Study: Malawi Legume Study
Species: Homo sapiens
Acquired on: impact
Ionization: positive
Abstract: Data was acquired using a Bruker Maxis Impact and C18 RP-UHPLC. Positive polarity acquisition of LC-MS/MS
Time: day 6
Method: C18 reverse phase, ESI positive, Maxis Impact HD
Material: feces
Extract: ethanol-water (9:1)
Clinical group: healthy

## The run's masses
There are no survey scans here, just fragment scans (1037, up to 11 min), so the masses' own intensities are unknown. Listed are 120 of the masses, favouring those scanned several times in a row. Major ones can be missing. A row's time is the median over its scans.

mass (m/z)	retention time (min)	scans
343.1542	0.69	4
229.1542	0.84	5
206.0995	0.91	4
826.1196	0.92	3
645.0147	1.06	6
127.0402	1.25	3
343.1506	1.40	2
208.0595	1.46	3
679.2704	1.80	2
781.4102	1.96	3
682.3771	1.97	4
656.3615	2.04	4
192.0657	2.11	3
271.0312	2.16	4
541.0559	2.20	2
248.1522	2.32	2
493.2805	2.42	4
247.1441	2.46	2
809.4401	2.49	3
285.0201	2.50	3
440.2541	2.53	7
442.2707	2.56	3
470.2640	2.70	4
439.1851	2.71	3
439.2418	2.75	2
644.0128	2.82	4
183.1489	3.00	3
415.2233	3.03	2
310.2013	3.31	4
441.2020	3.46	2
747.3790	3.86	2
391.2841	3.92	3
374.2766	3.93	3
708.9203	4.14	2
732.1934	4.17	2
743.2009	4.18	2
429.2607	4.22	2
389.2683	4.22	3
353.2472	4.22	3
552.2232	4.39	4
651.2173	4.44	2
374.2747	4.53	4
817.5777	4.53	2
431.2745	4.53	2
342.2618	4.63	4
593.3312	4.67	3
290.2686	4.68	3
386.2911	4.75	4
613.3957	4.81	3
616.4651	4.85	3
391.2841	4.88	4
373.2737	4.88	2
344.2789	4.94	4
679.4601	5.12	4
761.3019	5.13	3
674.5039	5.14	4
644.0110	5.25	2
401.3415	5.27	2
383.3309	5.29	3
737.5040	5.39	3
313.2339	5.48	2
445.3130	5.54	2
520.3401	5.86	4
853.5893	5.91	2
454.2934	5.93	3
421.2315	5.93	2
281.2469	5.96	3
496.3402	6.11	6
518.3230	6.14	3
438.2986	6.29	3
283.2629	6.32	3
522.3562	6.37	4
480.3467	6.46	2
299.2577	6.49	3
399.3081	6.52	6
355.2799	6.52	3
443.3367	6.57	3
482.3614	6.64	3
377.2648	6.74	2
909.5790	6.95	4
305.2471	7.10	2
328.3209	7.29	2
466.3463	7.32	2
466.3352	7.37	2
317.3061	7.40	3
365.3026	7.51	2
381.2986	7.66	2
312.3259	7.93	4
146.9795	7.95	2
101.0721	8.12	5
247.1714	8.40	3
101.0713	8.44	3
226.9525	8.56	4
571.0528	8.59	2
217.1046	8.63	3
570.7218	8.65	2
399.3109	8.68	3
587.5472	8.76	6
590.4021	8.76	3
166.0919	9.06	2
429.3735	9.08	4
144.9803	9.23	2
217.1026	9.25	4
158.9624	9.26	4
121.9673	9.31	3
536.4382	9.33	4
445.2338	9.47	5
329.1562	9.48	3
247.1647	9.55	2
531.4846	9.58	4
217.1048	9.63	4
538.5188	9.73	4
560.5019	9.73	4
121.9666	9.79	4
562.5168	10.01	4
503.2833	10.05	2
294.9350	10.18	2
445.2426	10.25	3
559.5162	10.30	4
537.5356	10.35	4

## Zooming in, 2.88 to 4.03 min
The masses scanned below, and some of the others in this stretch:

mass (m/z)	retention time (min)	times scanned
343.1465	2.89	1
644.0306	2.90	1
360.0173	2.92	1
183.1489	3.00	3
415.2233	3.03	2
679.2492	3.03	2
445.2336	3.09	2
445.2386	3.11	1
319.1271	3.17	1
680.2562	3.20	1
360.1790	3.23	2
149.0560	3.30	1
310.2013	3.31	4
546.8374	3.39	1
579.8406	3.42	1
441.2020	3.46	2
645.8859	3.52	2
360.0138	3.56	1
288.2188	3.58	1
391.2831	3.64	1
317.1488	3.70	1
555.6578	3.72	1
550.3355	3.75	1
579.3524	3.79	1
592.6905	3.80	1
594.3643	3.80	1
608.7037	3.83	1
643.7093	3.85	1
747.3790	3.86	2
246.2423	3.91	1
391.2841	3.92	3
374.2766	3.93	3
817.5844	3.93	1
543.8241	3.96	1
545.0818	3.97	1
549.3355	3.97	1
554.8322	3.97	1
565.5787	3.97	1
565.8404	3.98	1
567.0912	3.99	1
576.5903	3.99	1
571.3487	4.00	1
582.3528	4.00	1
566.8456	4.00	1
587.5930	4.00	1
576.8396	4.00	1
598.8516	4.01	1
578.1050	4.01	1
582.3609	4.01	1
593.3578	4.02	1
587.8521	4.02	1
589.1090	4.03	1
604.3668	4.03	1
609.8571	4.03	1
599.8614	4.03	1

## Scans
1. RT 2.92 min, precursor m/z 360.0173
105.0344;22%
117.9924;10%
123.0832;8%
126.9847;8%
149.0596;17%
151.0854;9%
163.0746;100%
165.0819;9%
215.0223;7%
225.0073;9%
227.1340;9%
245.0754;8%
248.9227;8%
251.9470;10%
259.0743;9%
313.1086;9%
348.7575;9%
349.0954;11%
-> No confident formula. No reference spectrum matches.

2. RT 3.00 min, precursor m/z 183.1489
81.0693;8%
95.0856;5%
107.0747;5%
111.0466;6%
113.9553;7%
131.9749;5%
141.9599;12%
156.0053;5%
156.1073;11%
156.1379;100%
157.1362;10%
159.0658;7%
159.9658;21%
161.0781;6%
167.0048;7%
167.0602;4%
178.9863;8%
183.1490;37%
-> Ion C10H19N2O+, likely [M+H]+ of C10H18N2O; structure open. This scan alone may not settle the call.
Fragment ions:
  81.0693: C6H9+
  95.0856: C7H11+ (loss of C3H8N2O)
  156.1379: C9H18NO+ (loss of HCN)
  183.1490: precursor

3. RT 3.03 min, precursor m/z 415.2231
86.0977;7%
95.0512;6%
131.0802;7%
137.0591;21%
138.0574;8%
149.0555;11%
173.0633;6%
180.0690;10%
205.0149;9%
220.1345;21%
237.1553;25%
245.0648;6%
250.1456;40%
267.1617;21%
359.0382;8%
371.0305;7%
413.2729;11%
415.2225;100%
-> Ion formula probably C23H31N2O5+. This scan alone may not settle the call.
Fragment ions:
  86.0977: C5H12N+
  137.0591: C8H9O2+
  149.0555: C4H9N2O4+
  220.1345: C13H18NO2+
  250.1456: C14H20NO3+
  415.2225: precursor

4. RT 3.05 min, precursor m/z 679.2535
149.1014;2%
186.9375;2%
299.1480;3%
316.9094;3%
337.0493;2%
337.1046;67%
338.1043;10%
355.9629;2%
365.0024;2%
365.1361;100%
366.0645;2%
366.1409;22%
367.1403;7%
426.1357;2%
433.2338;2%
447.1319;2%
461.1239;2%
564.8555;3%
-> Formula candidates: C26H44N2NaO17+, score 0.10. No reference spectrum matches.

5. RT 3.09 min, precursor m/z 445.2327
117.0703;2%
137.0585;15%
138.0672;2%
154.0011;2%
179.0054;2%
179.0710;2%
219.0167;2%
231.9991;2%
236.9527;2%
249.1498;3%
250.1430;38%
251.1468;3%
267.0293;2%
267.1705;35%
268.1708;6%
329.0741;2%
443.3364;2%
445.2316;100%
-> [M+H]+ of C24H32N2O6; best candidate, uncertain: JBIR-94, COc1cc(CCC(=O)NCCCCNC(=O)CCc2ccc(O)c(OC)c2)ccc1O. Likely class: Phenols.
Fragment ions:
  117.0703: C9H9+
  137.0585: C8H9O2+
  179.0710: C10H11O3+
  249.1498: C15H21O3+
  250.1430: C14H20NO3+
  267.1705: C14H23N2O3+
  445.2316: precursor
Candidates for C24H32N2O6 [M+H]+, with the chance of each:
  JBIR-94, COc1cc(CCC(=O)NCCCCNC(=O)CCc2ccc(O)c(OC)c2)ccc1O, p=50%
  none of these, p=50%

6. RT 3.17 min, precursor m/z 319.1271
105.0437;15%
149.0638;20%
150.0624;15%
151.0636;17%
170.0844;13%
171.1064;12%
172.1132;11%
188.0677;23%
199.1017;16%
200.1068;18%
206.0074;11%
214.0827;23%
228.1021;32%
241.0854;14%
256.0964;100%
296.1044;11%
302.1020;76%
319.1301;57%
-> Ion formula probably C16H19N2O5+. This scan alone may not settle the call.
Fragment ions:
  105.0437: C6H5N2+
  172.1132: C12H14N+
  200.1068: C13H14NO+
  228.1021: C14H14NO2+ (loss of C2H5NO3)
  241.0854: C15H13O3+ (loss of CH6N2O2)
  256.0964: C15H14NO3+ (loss of CH5NO2)
  302.1020: C16H16NO5+ (loss of NH3)
  319.1301: precursor

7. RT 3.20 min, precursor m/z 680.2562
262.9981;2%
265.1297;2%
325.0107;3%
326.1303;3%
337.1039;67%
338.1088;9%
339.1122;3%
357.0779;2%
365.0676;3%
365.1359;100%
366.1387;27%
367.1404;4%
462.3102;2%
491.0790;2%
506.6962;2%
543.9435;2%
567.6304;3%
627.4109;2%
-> Formula candidates: C32H42NO15+, score 0.22. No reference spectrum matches.

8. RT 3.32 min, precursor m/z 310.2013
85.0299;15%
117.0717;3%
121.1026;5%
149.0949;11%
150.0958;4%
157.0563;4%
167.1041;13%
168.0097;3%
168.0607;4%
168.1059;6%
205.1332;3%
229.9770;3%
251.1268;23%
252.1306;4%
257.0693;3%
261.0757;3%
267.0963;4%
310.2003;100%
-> Ion formula probably C17H28NO4+. This scan alone may not settle the call.

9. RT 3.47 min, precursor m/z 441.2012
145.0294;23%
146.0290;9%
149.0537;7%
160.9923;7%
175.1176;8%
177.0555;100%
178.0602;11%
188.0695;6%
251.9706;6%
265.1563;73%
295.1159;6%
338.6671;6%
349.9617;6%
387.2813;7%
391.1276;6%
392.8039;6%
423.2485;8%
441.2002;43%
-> [M+H]+ of C24H28N2O6; probably Diferuloyl putrescine, COc1cc(C=CC(=O)NCCCCNC(=O)C=Cc2ccc(O)c(OC)c2)ccc1O or a near isomer. Likely class: Cinnamic acids and derivatives.
Fragment ions:
  145.0294: C9H5O2+
  177.0555: C10H9O3+
  188.0695: C11H10NO2+
  265.1563: C14H21N2O3+
  295.1159: C15H19O6+
  441.2002: precursor
Candidates for C24H28N2O6 [M+H]+, with the chance of each:
  Diferuloyl putrescine, COc1cc(C=CC(=O)NCCCCNC(=O)C=Cc2ccc(O)c(OC)c2)ccc1O, p=45%
  COc1ccc(C=CC(=O)NCCCCNC(=O)C=Cc2ccc(OC)c(O)c2)cc1O, p=11%
  none of these, p=44%

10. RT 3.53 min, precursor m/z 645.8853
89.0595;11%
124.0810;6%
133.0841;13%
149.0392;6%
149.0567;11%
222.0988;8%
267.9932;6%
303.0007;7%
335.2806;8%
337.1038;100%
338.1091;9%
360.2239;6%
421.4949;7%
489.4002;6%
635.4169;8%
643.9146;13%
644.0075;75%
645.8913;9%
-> Fragments with one fitting formula: 89.0595 C4H9O2+. No confident formula. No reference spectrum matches.

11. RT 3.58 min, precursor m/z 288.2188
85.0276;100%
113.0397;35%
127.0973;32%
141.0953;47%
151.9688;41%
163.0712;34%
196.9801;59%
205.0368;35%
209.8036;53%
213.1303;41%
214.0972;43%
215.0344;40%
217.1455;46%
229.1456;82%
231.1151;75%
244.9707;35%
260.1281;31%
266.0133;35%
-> The ion is C15H30NO4+. This scan alone may not settle the call.

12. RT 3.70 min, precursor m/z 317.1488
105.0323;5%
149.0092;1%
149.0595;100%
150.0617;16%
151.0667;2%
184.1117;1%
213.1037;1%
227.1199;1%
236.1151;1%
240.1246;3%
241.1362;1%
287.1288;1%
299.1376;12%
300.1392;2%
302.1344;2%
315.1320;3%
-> Ion C17H21N2O4+, likely [M+H]+ of C17H20N2O4; structure open.
Fragment ions:
  105.0323: C7H5O+
  149.0595: C9H9O2+
  299.1376: C17H19N2O3+ (loss of H2O)

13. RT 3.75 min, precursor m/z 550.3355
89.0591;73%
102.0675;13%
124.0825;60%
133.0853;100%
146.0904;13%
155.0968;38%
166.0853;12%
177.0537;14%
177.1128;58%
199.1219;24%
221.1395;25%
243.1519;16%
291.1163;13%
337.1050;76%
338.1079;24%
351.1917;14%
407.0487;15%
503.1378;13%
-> Fragments with one fitting formula: 89.0591 C4H9O2+. No confident formula. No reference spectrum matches.

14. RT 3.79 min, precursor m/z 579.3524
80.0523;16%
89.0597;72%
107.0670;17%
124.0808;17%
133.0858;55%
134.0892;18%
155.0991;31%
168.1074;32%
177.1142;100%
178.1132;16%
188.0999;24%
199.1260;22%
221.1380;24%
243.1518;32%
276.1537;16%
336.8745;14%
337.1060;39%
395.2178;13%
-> Fragments with one fitting formula: 89.0597 C4H9O2+. No confident formula. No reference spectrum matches.

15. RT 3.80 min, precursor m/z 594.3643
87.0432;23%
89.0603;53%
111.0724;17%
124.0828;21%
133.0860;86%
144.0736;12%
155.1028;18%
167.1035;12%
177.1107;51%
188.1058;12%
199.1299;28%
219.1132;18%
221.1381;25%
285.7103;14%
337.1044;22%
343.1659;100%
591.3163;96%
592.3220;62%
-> Fragments with one fitting formula: 89.0603 C4H9O2+, 87.0432 C4H7O2+. No confident formula. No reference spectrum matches.

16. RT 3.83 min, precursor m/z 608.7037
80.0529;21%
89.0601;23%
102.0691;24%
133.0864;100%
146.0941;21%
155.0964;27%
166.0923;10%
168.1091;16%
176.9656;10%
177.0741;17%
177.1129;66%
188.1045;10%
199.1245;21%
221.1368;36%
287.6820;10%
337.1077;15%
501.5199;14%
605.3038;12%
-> Fragments with one fitting formula: 89.0601 C4H9O2+. No confident formula. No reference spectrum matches.

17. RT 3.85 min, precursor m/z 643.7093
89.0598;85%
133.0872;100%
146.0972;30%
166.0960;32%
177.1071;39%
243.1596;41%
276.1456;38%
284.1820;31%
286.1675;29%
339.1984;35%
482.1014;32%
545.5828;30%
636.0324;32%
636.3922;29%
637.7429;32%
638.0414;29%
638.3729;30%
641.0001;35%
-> Fragments with one fitting formula: 146.0972 C10H12N+, 89.0598 C4H9O2+. No confident formula. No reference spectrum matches.

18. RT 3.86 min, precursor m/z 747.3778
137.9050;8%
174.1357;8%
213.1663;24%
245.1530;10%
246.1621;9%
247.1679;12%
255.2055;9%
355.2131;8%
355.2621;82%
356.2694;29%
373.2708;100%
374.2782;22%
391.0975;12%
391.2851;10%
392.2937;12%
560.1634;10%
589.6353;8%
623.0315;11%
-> Ion C36H59O16+, likely [M+H]+ of C36H58O16; structure open. Likely class: Steroids and steroid derivatives.
Fragment ions:
  245.1530: C16H21O2+
  247.1679: C16H23O2+
  355.2131: C19H31O6+
  355.2621: C24H35O2+
  391.0975: C26H15O4+
  391.2851: C24H39O4+

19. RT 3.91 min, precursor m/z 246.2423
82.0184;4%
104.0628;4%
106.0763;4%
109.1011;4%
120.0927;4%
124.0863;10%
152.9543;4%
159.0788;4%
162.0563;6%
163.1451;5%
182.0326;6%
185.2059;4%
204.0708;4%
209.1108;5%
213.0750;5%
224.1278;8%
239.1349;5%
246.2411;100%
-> Ion formula probably C14H32NO2+. This scan alone may not settle the call.

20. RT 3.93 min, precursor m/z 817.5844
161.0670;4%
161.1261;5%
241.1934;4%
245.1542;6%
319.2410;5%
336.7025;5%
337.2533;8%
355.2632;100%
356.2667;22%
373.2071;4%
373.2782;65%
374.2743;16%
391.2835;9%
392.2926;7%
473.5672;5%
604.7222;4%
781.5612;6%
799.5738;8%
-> The ion is C48H81O10+. Some main peaks are unassigned, so the spectrum may be mixed.

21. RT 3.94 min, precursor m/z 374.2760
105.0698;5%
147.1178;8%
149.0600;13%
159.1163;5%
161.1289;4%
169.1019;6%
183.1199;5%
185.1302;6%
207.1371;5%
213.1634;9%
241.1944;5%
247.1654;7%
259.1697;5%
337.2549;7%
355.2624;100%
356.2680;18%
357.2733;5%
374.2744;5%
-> Fragments with one fitting formula: 169.1019 C13H13+, 147.1178 C11H15+. No confident formula. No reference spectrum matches.

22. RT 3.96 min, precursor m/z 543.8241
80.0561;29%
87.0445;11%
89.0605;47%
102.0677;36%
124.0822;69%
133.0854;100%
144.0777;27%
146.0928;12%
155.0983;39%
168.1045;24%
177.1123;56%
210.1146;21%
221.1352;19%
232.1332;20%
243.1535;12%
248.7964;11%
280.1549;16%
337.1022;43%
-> Fragments with one fitting formula: 89.0605 C4H9O2+, 87.0445 C4H7O2+. No confident formula. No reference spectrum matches.

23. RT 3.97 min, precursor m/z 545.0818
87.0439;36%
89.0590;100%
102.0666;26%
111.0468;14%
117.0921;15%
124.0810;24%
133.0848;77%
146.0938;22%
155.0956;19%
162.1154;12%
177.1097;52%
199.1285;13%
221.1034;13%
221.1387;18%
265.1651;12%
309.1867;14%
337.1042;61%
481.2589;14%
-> Fragments with one fitting formula: 117.0921 C6H13O2+, 89.0590 C4H9O2+, 87.0439 C4H7O2+. No confident formula. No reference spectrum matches.

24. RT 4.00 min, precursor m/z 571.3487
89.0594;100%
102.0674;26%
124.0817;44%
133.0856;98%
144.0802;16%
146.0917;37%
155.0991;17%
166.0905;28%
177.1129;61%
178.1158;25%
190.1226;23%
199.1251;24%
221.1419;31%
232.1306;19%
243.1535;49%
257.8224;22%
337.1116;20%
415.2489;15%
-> Ion formula probably C30H51O10+. This scan alone may not settle the call. Some main peaks are unassigned, so the spectrum may be mixed.

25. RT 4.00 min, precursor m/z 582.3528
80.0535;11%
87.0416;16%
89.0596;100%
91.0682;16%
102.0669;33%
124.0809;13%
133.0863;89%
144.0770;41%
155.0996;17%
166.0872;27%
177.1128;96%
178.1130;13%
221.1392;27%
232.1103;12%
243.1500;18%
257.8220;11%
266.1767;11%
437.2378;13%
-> Fragments with one fitting formula: 89.0596 C4H9O2+. Formula candidates: C31H53NO7P+, score 0.11. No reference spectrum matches.

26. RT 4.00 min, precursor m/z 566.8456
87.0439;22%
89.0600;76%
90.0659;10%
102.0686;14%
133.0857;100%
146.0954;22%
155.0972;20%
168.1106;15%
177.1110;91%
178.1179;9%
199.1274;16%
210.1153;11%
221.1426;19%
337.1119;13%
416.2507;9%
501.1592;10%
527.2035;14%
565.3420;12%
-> Fragments with one fitting formula: 89.0600 C4H9O2+, 87.0439 C4H7O2+. No confident formula. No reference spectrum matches.

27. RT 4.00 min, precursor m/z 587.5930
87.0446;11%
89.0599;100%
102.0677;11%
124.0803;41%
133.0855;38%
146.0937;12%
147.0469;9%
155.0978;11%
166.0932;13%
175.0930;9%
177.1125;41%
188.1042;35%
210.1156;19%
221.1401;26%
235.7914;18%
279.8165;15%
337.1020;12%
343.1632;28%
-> Fragments with one fitting formula: 89.0599 C4H9O2+, 87.0446 C4H7O2+. No confident formula. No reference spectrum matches.

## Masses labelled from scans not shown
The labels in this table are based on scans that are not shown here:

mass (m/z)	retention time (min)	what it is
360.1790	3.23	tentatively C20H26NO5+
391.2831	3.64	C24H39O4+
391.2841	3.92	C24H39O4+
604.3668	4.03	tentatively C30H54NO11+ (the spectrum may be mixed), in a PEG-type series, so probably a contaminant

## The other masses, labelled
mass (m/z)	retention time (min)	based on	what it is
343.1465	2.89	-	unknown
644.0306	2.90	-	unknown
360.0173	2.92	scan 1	unknown
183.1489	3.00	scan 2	probably C10H18N2O [M+H]+
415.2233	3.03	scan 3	tentatively C23H31N2O5+
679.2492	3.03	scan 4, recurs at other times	unknown (perhaps background, or a peak's tail)
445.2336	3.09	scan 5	tentatively JBIR-94, C24H32N2O6 [M+H]+
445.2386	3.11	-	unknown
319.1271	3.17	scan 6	tentatively C16H19N2O5+
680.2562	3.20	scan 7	unknown
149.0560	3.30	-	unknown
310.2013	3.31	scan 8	tentatively C17H28NO4+
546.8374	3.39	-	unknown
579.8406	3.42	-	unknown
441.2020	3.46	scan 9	likely Diferuloyl putrescine or an isomer, C24H28N2O6 [M+H]+
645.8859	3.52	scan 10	unknown
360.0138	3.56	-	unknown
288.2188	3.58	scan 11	probably C15H30NO4+
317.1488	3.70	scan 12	probably C17H20N2O4 [M+H]+
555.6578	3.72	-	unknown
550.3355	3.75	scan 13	unknown
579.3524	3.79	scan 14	unknown
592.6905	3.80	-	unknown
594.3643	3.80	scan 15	unknown
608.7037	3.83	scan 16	unknown
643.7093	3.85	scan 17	unknown
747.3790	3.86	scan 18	probably C36H58O16 [M+H]+
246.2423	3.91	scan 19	tentatively C14H32NO2+
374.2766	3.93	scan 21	unknown
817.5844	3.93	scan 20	probably C48H81O10+ (the spectrum may be mixed)
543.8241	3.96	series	likely an ethoxylated polymer, in a series with steps of C2H4O
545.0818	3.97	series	likely an ethoxylated polymer, in a series with steps of C2H4O
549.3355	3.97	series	likely an ethoxylated polymer, in a series with steps of C2H4O
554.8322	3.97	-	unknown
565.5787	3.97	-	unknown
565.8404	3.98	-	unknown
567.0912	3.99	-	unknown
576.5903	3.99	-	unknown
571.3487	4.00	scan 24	tentatively C30H51O10+ (the spectrum may be mixed), in a PEG-type series, so probably a contaminant
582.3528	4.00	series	likely an ethoxylated polymer, in a series with steps of C2H4O
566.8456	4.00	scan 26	unknown
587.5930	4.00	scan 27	unknown
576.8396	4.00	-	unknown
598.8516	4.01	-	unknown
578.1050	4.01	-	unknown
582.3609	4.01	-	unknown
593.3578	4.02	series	likely an ethoxylated polymer, in a series with steps of C2H4O
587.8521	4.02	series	likely an ethoxylated polymer, in a series with steps of C2H4O
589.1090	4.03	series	likely an ethoxylated polymer, in a series with steps of C2H4O
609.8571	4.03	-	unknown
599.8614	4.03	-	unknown